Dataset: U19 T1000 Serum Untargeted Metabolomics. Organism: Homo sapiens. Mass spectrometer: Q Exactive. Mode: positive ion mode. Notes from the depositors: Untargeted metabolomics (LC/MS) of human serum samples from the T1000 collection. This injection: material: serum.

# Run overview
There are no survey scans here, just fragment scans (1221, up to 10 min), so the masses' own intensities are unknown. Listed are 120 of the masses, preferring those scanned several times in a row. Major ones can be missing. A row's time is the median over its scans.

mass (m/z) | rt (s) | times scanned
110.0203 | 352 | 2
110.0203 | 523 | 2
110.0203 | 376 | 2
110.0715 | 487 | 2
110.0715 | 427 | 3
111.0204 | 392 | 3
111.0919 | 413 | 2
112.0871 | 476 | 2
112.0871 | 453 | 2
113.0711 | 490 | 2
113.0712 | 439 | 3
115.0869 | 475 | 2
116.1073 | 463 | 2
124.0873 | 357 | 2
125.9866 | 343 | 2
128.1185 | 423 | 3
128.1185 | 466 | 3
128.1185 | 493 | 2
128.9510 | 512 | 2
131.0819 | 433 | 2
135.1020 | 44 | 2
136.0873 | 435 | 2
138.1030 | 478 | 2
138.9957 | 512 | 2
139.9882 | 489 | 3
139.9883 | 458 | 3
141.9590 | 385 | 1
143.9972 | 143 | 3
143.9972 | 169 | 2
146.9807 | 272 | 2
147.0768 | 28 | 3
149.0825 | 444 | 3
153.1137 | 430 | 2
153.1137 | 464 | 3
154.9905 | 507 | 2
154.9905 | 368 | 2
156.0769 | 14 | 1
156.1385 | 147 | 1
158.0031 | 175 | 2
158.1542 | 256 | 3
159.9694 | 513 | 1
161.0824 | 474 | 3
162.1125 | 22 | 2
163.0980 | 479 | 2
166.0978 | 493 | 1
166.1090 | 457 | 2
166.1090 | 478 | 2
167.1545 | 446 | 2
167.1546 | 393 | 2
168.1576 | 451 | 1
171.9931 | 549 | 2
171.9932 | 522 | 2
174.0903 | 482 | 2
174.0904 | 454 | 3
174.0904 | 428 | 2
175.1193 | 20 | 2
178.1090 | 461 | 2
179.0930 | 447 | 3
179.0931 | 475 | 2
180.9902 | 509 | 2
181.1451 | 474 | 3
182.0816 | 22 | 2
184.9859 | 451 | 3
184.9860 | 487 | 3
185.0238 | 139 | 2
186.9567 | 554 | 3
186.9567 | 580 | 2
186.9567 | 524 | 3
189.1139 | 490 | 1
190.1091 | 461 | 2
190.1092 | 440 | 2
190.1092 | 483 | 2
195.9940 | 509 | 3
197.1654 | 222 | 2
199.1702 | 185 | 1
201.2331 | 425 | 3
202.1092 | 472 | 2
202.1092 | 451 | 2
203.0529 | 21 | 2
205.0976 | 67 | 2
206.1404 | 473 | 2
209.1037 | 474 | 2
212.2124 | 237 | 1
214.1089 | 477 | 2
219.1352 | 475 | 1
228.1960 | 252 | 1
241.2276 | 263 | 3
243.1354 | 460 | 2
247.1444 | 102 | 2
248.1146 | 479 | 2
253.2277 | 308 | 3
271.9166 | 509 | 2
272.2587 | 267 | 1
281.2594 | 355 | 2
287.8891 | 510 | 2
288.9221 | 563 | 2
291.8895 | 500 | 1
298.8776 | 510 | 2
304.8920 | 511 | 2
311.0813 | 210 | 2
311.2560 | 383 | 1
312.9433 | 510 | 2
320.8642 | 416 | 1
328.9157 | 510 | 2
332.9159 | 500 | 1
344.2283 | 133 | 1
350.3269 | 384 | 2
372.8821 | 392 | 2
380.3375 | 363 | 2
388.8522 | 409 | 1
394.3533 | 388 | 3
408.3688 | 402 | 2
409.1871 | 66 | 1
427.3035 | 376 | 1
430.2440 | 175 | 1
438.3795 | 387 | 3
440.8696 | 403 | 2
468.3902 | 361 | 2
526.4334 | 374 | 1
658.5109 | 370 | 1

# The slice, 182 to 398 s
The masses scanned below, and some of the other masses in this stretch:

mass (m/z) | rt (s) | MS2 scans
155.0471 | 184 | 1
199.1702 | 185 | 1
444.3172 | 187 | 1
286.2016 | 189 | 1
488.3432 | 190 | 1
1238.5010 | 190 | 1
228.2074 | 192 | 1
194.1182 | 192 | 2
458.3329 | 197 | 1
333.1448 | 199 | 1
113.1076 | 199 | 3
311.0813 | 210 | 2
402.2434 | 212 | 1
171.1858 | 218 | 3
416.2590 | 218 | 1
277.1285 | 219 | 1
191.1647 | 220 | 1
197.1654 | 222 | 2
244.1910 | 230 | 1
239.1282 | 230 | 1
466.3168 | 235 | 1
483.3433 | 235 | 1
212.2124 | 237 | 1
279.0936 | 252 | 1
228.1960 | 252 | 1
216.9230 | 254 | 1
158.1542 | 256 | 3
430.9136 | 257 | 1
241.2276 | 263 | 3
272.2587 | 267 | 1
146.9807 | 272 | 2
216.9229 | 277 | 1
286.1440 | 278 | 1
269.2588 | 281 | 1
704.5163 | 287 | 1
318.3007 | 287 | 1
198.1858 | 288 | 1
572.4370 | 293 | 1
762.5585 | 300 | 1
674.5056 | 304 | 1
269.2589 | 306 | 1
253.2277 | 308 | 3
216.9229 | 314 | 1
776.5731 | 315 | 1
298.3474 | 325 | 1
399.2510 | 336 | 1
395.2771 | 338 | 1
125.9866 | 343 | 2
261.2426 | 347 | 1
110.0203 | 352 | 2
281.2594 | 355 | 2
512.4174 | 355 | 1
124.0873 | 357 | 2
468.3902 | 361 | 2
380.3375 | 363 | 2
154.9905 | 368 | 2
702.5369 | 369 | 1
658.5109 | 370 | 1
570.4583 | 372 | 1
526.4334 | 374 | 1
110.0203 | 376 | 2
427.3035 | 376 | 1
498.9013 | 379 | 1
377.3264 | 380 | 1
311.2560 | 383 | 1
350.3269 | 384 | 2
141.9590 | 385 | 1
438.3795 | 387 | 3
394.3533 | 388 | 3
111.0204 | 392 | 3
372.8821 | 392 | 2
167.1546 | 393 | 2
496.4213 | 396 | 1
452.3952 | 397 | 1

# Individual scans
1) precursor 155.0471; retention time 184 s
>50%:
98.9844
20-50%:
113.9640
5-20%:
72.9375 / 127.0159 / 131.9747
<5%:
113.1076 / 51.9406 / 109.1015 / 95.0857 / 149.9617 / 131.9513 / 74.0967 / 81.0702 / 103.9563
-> Ion formula C4H12O4P+; adduct and structure open. (p = 1.00). Class: Organic phosphoric acids and derivatives. Possibly formed in the source.
Peaks: 127.0159 = C2H8O4P+ (loss of C2H4) | 98.9844 = H4O4P+ (loss of C4H8)

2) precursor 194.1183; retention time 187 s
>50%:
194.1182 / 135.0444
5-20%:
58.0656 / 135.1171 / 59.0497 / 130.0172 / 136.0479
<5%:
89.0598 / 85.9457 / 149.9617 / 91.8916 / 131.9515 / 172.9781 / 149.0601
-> Ion formula C11H16NO2+; adduct and structure open. (p = 0.99).
Peaks: 194.1182 = precursor | 149.0601 = C9H9O2+ (loss of C2H7N) | 135.1171 = C10H15+ (loss of CHNO2) | 135.0444 = C8H7O2+ (loss of C3H9N) | 59.0497 = C3H7O+ | 58.0656 = C3H8N+
Candidates, with the chance of each: (3-carboxyphenyl)methyl-trimethylazanium, C[N+](C)(C)Cc1cccc(C(=O)O)c1 as [M]+ 0.22 | (4-carboxyphenyl)methyl-trimethylazanium, C[N+](C)(C)Cc1ccc(C(=O)O)cc1 as [M]+ 0.17 | 1,3-Benzodioxolylbutanamine, CCC(N)Cc1ccc2c(c1)OCO2 as [M+H]+ 0.11 | C[N+](C)(C)CC(=O)c1ccc(O)cc1 as [M]+ (in silico) 0.03 | something else 0.47

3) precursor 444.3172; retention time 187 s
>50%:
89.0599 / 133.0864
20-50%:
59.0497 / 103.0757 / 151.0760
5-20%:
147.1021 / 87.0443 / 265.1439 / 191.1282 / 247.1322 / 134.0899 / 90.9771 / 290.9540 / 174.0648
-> C20H46NO9+; most likely C20H42O9 as [M+NH4]+. No structure assigned. (p = 0.94). Class: Organooxygen compounds.
Peaks: 191.1282 = C9H19O4+ | 151.0760 = C9H11O2+ | 147.1021 = C7H15O3+ | 133.0864 = C6H13O3+ | 103.0757 = C5H11O2+ | 89.0599 = C4H9O2+ | 87.0443 = C4H7O2+ | 59.0497 = C3H7O+

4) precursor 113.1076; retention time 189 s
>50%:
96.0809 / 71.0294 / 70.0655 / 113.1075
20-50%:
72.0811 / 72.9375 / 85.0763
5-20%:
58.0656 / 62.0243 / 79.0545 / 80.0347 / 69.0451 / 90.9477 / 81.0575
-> Ion formula C6H13N2+; adduct and structure open. (p = 1.00).
Peaks: 113.1075 = precursor | 96.0809 = C6H10N+ (loss of NH3) | 85.0763 = C4H9N2+ (loss of C2H4) | 72.0811 = C4H10N+ (loss of C2H3N) | 70.0655 = C4H8N+ (loss of C2H5N) | 69.0451 = C3H5N2+ (loss of C3H8) | 58.0656 = C3H8N+ (loss of C3H5N)

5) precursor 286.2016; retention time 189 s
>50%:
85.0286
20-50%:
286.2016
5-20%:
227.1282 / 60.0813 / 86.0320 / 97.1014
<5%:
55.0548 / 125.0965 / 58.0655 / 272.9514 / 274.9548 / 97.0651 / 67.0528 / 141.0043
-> Ion formula C15H28NO4+; adduct and structure open. (p = 1.00). Class: Fatty Acyls.
Peaks: 286.2016 = precursor | 227.1282 = C12H19O4+ (loss of C3H9N) | 97.1014 = C7H13+ | 85.0286 = C4H5O2+ | 60.0813 = C3H10N+

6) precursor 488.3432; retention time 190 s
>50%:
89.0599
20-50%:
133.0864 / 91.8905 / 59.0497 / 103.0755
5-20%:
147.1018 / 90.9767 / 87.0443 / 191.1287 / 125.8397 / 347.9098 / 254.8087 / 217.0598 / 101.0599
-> C22H50NO10+; most likely C22H46O10 as [M+NH4]+. No structure assigned. (p = 0.95). Class: Organooxygen compounds.
Peaks: 191.1287 = C9H19O4+ | 147.1018 = C7H15O3+ | 133.0864 = C6H13O3+ | 103.0755 = C5H11O2+ | 101.0599 = C5H9O2+ | 89.0599 = C4H9O2+ | 87.0443 = C4H7O2+ | 59.0497 = C3H7O+
Candidates for C22H46O10 [M+NH4]+, with the chance of each: CCCOCCOCCOCCOCCOCCOCCOCCOCCOCCOC 0.28 | COCCOCCOCCOCCOCCOCCOCCOCCOCCOC(C)C 0.11 | something else 0.61

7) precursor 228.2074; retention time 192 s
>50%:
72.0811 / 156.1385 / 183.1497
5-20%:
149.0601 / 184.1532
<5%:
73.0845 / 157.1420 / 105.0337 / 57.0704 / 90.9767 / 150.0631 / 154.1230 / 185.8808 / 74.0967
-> Ion formula C12H26N3O+; adduct and structure open. (p = 0.92).
Peaks: 183.1497 = C10H19N2O+ (loss of C2H7N) | 156.1385 = C9H18NO+ (loss of C3H8N2) | 72.0811 = C4H10N+

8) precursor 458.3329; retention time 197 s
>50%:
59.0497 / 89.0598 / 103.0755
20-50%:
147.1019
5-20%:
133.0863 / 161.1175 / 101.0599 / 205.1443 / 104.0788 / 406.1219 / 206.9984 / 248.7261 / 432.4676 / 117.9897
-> C21H48NO9+; most likely C21H44O9 as [M+NH4]+. No structure assigned. (p = 0.96). Class: Organooxygen compounds.
Peaks: 205.1443 = C10H21O4+ | 161.1175 = C8H17O3+ | 147.1019 = C7H15O3+ | 133.0863 = C6H13O3+ | 103.0755 = C5H11O2+ | 101.0599 = C5H9O2+ | 89.0598 = C4H9O2+ | 59.0497 = C3H7O+
Candidates for C21H44O9 [M+NH4]+, with the chance of each: CCCCOCCOCCOCCOCCOCCOCCOCCOCCOC 0.17 | something else 0.83

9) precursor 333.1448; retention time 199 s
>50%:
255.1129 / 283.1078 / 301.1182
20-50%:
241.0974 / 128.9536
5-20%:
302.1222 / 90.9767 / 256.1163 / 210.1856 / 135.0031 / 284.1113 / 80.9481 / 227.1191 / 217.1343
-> C17H21N2O5+; most likely C17H20N2O5 as [M+H]+. No structure assigned. (p = 0.95).
Peaks: 301.1182 = C16H17N2O4+ (loss of CH4O) | 283.1078 = C16H15N2O3+ | 255.1129 = C15H15N2O2+ (loss of C2H6O3) | 241.0974 = C14H13N2O2+ (loss of C3H8O3) | 227.1191 = C14H15N2O+ | 217.1343 = C13H17N2O+ | 135.0031 = C2H3N2O5+

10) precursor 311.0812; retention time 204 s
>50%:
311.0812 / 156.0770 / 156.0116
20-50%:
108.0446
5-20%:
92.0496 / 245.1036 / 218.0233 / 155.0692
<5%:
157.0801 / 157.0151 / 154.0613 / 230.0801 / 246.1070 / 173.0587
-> [M+H]+ of Sulfadimethoxine (C12H14N4O4S); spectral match. COc1cc(NS(=O)(=O)c2ccc(N)cc2)nc(OC)n1 Could also be Sulfadoxine (COc1ncnc(NS(=O)(=O)c2ccc(N)cc2)c1OC). Compound class: Benzenoids / Benzene and substituted derivatives.
Peaks: 311.0812 = precursor | 245.1036 = C12H13N4O2+ (loss of H2O2S) | 218.0233 = C6H8N3O4S+ (loss of C6H7N) | 156.0770 = C6H10N3O2+ | 156.0116 = C6H6NO2S+ | 154.0613 = C6H8N3O2+ | 108.0446 = C6H6NO+ | 92.0496 = C6H6N+

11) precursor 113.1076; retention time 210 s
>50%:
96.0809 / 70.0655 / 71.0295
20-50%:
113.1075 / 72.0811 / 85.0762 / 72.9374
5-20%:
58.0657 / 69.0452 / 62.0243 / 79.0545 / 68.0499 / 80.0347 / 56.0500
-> Ion formula C6H13N2+; adduct and structure open. (p = 1.00).
Peaks: 113.1075 = precursor | 96.0809 = C6H10N+ (loss of NH3) | 85.0762 = C4H9N2+ (loss of C2H4) | 72.0811 = C4H10N+ (loss of C2H3N) | 70.0655 = C4H8N+ (loss of C2H5N) | 69.0452 = C3H5N2+ (loss of C3H8) | 68.0499 = C4H6N+ (loss of C2H7N) | 58.0657 = C3H8N+ (loss of C3H5N) | 56.0500 = C3H6N+ (loss of C3H7N)

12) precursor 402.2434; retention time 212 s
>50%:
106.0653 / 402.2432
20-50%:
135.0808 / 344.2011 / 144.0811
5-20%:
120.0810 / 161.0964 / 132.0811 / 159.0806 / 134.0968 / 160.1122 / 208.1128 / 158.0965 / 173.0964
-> Ion formula C27H32NO2+; adduct and structure open. (p = 0.92). Class: Steroids and steroid derivatives.
Peaks: 402.2432 = precursor | 344.2011 = C24H26NO+ (loss of C3H6O) | 208.1128 = C15H14N+ | 173.0964 = C12H13O+ | 161.0964 = C11H13O+ | 160.1122 = C11H14N+ | 159.0806 = C11H11O+ | 158.0965 = C11H12N+ | 144.0811 = C10H10N+ | 135.0808 = C9H11O+ | 134.0968 = C9H12N+ | 132.0811 = C9H10N+ | 120.0810 = C8H10N+ | 106.0653 = C7H8N+

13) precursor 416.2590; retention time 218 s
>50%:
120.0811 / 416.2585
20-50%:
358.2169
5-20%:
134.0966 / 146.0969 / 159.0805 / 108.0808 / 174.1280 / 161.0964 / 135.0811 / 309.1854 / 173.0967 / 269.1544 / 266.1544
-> Ion formula C28H34NO2+; adduct and structure open. (p = 1.00). Class: Steroids and steroid derivatives.
Peaks: 416.2585 = precursor | 358.2169 = C25H28NO+ (loss of C3H6O) | 309.1854 = C21H25O2+ | 269.1544 = C18H21O2+ | 266.1544 = C18H20NO+ | 174.1280 = C12H16N+ | 173.0967 = C12H13O+ | 161.0964 = C11H13O+ | 159.0805 = C11H11O+ | 146.0969 = C10H12N+ | 135.0811 = C9H11O+ | 134.0966 = C9H12N+ | 120.0811 = C8H10N+ | 108.0808 = C7H10N+

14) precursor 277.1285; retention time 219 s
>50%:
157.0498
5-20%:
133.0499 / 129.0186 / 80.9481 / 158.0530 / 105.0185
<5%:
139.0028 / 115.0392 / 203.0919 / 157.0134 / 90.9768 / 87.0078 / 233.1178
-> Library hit: Triethyl citrate; C12H20O7; [M+H]+; CCOC(=O)CC(O)(CC(=O)OCC)C(=O)OCC. Belongs to Carboxylic acids and derivatives.
Peaks: 203.0919 = C9H15O5+ (loss of C3H6O2) | 157.0498 = C7H9O4+ | 133.0499 = C5H9O4+ | 129.0186 = C5H5O4+ | 115.0392 = C5H7O3+ | 105.0185 = C3H5O4+

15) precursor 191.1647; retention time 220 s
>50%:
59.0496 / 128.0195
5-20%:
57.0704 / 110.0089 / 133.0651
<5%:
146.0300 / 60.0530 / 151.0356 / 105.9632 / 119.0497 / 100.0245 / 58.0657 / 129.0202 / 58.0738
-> C10H23O3+; most likely C10H22O3 as [M+H]+. No structure assigned. (p = 0.92). Class: Organooxygen compounds.
Peaks: 59.0496 = C3H7O+ | 57.0704 = C4H9+
Candidates for C10H22O3 [M+H]+, with the chance of each: 1-(1-butoxypropan-2-yloxy)propan-2-ol, CCCCOCC(C)OCC(C)O 0.27 | 2-(2-butoxypropoxy)propan-1-ol, CCCCOC(C)COC(C)CO 0.05 | 3-(3-butoxypropoxy)propan-1-ol, CCCCOCCCOCCCO (in silico) 0.03 | 1-(2-butoxypropoxy)propan-2-ol, CCCCOC(C)COCC(C)O 0.03 | something else 0.62

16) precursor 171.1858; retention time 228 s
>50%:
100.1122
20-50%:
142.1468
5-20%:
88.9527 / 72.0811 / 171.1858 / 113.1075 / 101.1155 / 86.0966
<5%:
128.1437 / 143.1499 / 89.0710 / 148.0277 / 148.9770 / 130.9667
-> C10H23N2+; most likely C10H22N2 as [M+H]+. No structure assigned. (p = 0.89).
Peaks: 171.1858 = precursor | 128.1437 = C8H18N+ (loss of C2H5N) | 113.1075 = C6H13N2+ (loss of C4H10) | 100.1122 = C6H14N+ (loss of C4H9N) | 86.0966 = C5H12N+ (loss of C5H11N) | 72.0811 = C4H10N+ (loss of C6H13N)
Candidates for C10H22N2 [M+H]+, with the chance of each: N,N,N',N'-tetraethylethene-1,2-diamine, CCN(C=CN(CC)CC)CC 0.17 | something else 0.83

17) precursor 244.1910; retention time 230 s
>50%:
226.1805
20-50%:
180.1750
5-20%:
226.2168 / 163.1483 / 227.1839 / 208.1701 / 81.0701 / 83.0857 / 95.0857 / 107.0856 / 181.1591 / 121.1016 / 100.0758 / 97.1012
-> C13H26NO3+; most likely C13H25NO3 as [M+H]+. No structure assigned. (p = 0.97). Class: Fatty Acyls.
Peaks: 226.1805 = C13H24NO2+ (loss of H2O) | 208.1701 = C13H22NO+ (loss of 2 H2O) | 181.1591 = C12H21O+ (loss of CH5NO2) | 180.1750 = C12H22N+ (loss of CH2O2 + H2O) | 163.1483 = C12H19+ | 121.1016 = C9H13+ | 107.0856 = C8H11+ | 100.0758 = C5H10NO+ | 97.1012 = C7H13+ | 95.0857 = C7H11+ | 83.0857 = C6H11+ | 81.0701 = C6H9+
Candidates for C13H25NO3 [M+H]+, with the chance of each: 13-amino-13-oxotridecanoic acid, NC(=O)CCCCCCCCCCCC(=O)O (in silico) 0.21 | something else 0.79

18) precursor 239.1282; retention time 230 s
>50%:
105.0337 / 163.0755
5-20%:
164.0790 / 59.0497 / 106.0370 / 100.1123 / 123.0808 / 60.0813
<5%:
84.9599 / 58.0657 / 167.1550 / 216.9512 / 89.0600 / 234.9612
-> C13H19O4+; most likely C13H18O4 as [M+H]+. No structure assigned. (p = 0.95).
Peaks: 163.0755 = C10H11O2+ (loss of C3H8O2) | 123.0808 = C8H11O+ | 105.0337 = C7H5O+ | 59.0497 = C3H7O+
Candidates for C13H18O4 [M+H]+, with the chance of each: 2-[2-(2-methoxyethoxy)ethoxy]-1-phenylethanone, COCCOCCOCC(=O)c1ccccc1 0.14 | 1-(2-hydroxypropoxy)propan-2-yl benzoate, CC(O)COCC(C)OC(=O)c1ccccc1 0.09 | something else 0.77

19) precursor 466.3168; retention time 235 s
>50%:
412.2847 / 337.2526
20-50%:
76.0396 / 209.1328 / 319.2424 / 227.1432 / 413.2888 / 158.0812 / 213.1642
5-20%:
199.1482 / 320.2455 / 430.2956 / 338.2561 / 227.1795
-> [M+H]+ of glycocholic acid (C26H43NO6); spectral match. CC(CCC(=O)NCC(=O)O)C1CCC2C3C(O)CC4CC(O)CCC4(C)C3CC(O)C12C. Class: Steroids and steroid derivatives.
Peaks: 430.2956 = C26H40NO4+ (loss of 2 H2O) | 412.2847 = C26H38NO3+ (loss of 3 H2O) | 337.2526 = C24H33O+ | 319.2424 = C24H31+ | 227.1795 = C17H23+ | 227.1432 = C16H19O+ | 213.1642 = C16H21+ | 209.1328 = C16H17+ | 199.1482 = C15H19+ | 158.0812 = C7H12NO3+ (*C(C)CCC(=O)NCC(=O)O) | 76.0396 = C2H6NO2+

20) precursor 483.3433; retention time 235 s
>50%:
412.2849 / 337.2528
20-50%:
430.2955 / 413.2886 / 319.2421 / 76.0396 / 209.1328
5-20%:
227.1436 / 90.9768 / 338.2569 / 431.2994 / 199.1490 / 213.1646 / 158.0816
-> Comes out with scan 19, and together they fit one molecule, C26H43NO6, as [M+H]+ there and [M+NH4]+ here. Level 3: C26H43NO6 | [M+NH4]+ | glycocholic acid or isomer | CC(CCC(=O)NCC(=O)O)C1CCC2C3C(O)CC4CC(O)CCC4(C)C3CC(O)C12C. Class: Steroids and steroid derivatives.
Peaks: 430.2955 = C26H40NO4+ (loss of 2 H2O + NH3) | 412.2849 = C26H38NO3+ | 337.2528 = C24H33O+ | 319.2421 = C24H31+ | 227.1436 = C16H19O+ | 213.1646 = C16H21+ | 209.1328 = C16H17+ | 199.1490 = C15H19+ | 158.0816 = C7H12NO3+ | 76.0396 = C2H6NO2+

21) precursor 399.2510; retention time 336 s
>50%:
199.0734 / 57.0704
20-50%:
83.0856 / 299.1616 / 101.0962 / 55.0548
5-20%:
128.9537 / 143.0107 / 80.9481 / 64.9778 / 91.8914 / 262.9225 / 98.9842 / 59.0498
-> Ion formula C18H40O7P+; adduct and structure open. (p = 1.00). Class: Organic phosphoric acids and derivatives.
Peaks: 299.1616 = C12H28O6P+ | 199.0734 = C6H16O5P+ | 143.0107 = C2H8O5P+ | 101.0962 = C6H13O+ | 98.9842 = H4O4P+ | 83.0856 = C6H11+ | 59.0498 = C3H7O+ | 57.0704 = C4H9+ | 55.0548 = C4H7+

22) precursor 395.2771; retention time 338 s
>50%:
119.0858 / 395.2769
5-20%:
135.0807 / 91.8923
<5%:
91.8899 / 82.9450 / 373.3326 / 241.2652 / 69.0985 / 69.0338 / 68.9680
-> C21H40NaO5+; most likely C21H40O5 as [M+Na]+. No structure assigned. Another ion of the same compound would help confirm this. (p = 0.92).
Peaks: 395.2769 = precursor | 135.0807 = C9H11O+ | 119.0858 = C9H11+

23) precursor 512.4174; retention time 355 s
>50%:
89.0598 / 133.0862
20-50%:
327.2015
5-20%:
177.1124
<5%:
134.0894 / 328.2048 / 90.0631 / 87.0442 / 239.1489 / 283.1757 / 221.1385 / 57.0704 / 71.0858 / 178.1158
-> C26H58NO8+; most likely C26H54O8 as [M+NH4]+. No structure assigned. (p = 0.96). Class: Organooxygen compounds.
Peaks: 327.2015 = C14H31O8+ | 177.1124 = C8H17O4+ | 133.0862 = C6H13O3+ | 89.0598 = C4H9O2+

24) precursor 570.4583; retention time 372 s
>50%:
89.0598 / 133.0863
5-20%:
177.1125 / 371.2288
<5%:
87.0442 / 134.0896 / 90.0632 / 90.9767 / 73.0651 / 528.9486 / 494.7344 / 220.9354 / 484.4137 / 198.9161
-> C29H64NO9+; most likely C29H60O9 as [M+NH4]+. No structure assigned. (p = 0.95). Class: Organooxygen compounds.
Peaks: 371.2288 = C16H35O9+ | 177.1125 = C8H17O4+ | 133.0863 = C6H13O3+ | 89.0598 = C4H9O2+ | 87.0442 = C4H7O2+
Candidates for C29H60O9 [M+NH4]+, with the chance of each: CCCCCCCCCCCC(C)OCCOCCOCCOCCOCCOCCOCCOCCO 0.26 | CCCCCCCCCCCCCOCCOCCOCCOCCOCCOCCOCCOCCO 0.14 | CCCCCCCCCCC(CC)OCCOCCOCCOCCOCCOCCOCCOCCO (in silico) 0.04 | CCCCCCC(CCCCCC)OCCOCCOCCOCCOCCOCCOCCOCCO (in silico) 0.03 | something else 0.53

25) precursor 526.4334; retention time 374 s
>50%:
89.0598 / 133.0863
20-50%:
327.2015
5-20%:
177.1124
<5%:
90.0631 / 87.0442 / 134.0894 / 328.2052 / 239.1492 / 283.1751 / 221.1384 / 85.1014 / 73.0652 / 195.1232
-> C27H60NO8+; most likely C27H56O8 as [M+NH4]+. No structure assigned. (p = 0.99). Class: Organooxygen compounds.
Peaks: 327.2015 = C14H31O8+ | 87.0442 = C4H7O2+
Candidates for C27H56O8 [M+NH4]+, with the chance of each: CCCCCCCCCCCCCOCCOCCOCCOCCOCCOCCOCCO 0.19 | CCCCCCCCCCCC(C)OCCOCCOCCOCCOCCOCCOCCO (in silico) 0.10 | something else 0.71

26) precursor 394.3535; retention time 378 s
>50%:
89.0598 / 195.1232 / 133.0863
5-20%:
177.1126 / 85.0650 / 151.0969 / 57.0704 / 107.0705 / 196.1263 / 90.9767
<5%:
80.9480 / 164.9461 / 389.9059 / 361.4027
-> C21H48NO5+; most likely C21H44O5 as [M+NH4]+. No structure assigned. (p = 0.97). Class: Organooxygen compounds.
Peaks: 195.1232 = C8H19O5+ | 151.0969 = C6H15O4+ | 107.0705 = C4H11O3+ | 85.0650 = C5H9O+ | 57.0704 = C4H9+
Candidates for C21H44O5 [M+NH4]+, with the chance of each: 2-[2-[2-(2-tridecoxyethoxy)ethoxy]ethoxy]ethanol, CCCCCCCCCCCCCOCCOCCOCCOCCO 0.13 | 2-[2-[2-(2-tridecan-7-yloxyethoxy)ethoxy]ethoxy]ethanol, CCCCCCC(CCCCCC)OCCOCCOCCOCCO 0.06 | CCCCCCCCCCCC(C)OCCOCCOCCOCCO (in silico) 0.04 | something else 0.77

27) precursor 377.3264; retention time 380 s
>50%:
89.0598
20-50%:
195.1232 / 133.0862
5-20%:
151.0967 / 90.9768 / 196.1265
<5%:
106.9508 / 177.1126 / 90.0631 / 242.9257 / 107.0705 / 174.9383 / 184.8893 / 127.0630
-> C21H45O5+; most likely C21H44O5 as [M+H]+. No structure assigned. (p = 0.98). Class: Organooxygen compounds.
Peaks: 195.1232 = C8H19O5+ | 151.0967 = C6H15O4+
Candidates for C21H44O5 [M+H]+, with the chance of each: 2-[2-[2-(2-tridecoxyethoxy)ethoxy]ethoxy]ethanol, CCCCCCCCCCCCCOCCOCCOCCOCCO 0.46 | 2-[2-[2-[2-(11-methyldodecoxy)ethoxy]ethoxy]ethoxy]ethanol, CC(C)CCCCCCCCCCOCCOCCOCCOCCO 0.03 | something else 0.51

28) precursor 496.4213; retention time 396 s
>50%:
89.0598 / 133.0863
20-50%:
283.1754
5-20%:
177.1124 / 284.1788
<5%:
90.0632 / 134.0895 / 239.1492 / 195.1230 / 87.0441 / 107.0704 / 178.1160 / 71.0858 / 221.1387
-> C26H58NO7+; most likely C26H54O7 as [M+NH4]+. No structure assigned. (p = 0.92). Class: Organooxygen compounds.
Peaks: 283.1754 = C12H27O7+

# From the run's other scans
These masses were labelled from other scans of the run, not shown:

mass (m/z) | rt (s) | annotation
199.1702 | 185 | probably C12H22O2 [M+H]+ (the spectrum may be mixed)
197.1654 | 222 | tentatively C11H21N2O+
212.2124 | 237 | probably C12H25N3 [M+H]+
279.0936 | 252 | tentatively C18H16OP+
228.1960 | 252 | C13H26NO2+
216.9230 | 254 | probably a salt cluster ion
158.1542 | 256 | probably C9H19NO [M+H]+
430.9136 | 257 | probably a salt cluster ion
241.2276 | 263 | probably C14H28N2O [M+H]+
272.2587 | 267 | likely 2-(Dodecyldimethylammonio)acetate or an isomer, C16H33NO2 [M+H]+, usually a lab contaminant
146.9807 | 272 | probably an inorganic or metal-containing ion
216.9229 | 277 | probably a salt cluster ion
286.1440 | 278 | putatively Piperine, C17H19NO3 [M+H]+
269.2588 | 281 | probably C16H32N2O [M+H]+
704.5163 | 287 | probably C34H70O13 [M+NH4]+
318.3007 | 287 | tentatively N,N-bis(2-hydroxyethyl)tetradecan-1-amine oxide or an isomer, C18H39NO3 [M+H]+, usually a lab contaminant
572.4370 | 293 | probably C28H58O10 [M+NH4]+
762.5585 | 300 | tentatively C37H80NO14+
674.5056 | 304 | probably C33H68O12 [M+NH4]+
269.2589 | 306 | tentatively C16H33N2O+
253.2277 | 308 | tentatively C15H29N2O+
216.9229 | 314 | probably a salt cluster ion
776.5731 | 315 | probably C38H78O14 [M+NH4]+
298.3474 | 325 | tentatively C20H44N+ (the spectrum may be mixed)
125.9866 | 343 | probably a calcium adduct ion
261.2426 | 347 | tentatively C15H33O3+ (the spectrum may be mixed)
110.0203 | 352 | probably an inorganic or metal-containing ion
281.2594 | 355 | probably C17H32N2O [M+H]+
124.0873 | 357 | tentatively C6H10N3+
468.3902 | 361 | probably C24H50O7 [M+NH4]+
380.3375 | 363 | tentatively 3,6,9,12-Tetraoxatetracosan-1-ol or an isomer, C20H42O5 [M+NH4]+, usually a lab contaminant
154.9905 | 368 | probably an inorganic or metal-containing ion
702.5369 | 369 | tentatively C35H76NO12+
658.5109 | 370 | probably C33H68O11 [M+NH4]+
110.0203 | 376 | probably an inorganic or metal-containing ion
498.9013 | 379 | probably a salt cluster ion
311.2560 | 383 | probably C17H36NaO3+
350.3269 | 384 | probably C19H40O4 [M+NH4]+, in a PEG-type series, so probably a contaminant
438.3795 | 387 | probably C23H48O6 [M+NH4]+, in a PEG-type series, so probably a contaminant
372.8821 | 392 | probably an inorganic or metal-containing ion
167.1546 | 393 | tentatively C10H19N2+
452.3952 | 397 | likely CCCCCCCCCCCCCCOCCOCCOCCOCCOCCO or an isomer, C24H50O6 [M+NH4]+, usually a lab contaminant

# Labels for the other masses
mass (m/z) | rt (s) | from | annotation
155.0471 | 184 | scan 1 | C4H12O4P+
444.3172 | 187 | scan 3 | probably C20H42O9 [M+NH4]+
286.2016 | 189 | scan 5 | C15H28NO4+
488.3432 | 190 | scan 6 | probably C22H46O10 [M+NH4]+
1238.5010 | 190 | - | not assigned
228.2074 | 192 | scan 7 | C12H26N3O+
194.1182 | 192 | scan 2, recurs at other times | C11H16NO2+ (perhaps background, or a peak's tail)
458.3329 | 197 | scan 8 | probably C21H44O9 [M+NH4]+
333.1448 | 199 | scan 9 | probably C17H20N2O5 [M+H]+
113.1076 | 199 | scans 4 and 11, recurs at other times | C6H13N2+ (perhaps background, or a peak's tail)
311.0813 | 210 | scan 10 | putatively Sulfadimethoxine or an isomer, C12H14N4O4S [M+H]+, often an added standard
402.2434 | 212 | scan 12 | C27H32NO2+
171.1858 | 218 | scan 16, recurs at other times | probably C10H22N2 [M+H]+ (perhaps background, or a peak's tail)
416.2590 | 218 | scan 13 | C28H34NO2+
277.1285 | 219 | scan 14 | putatively Triethyl citrate, C12H20O7 [M+H]+, usually a lab contaminant
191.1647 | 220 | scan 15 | probably C10H22O3 [M+H]+
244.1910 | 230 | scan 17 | probably C13H25NO3 [M+H]+
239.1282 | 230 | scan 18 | probably C13H18O4 [M+H]+
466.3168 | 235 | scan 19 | putatively glycocholic acid, C26H43NO6 [M+H]+
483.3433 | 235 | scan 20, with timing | probably [M+NH4]+ of the molecule that gives 466.3168 (putatively glycocholic acid)
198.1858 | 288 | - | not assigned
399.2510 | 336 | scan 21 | C18H40O7P+
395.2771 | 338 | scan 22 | probably C21H40O5 [M+Na]+
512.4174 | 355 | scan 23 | probably C26H54O8 [M+NH4]+
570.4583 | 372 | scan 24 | probably C29H60O9 [M+NH4]+, in a PEG-type series, so probably a contaminant
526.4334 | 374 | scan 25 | probably C27H56O8 [M+NH4]+, in a PEG-type series, so probably a contaminant
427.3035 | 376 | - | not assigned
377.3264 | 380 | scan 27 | probably C21H44O5 [M+H]+
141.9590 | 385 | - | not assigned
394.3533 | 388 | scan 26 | probably C21H44O5 [M+NH4]+, in a PEG-type series, so probably a contaminant
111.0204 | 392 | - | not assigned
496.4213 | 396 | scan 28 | probably C26H54O7 [M+NH4]+, in a PEG-type series, so probably a contaminant

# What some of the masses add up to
- At 235 s, 2 masses probably come from one molecule, putatively glycocholic acid (C26H43NO6): 466.3168 [M+H]+ and 483.3433 [M+NH4]+.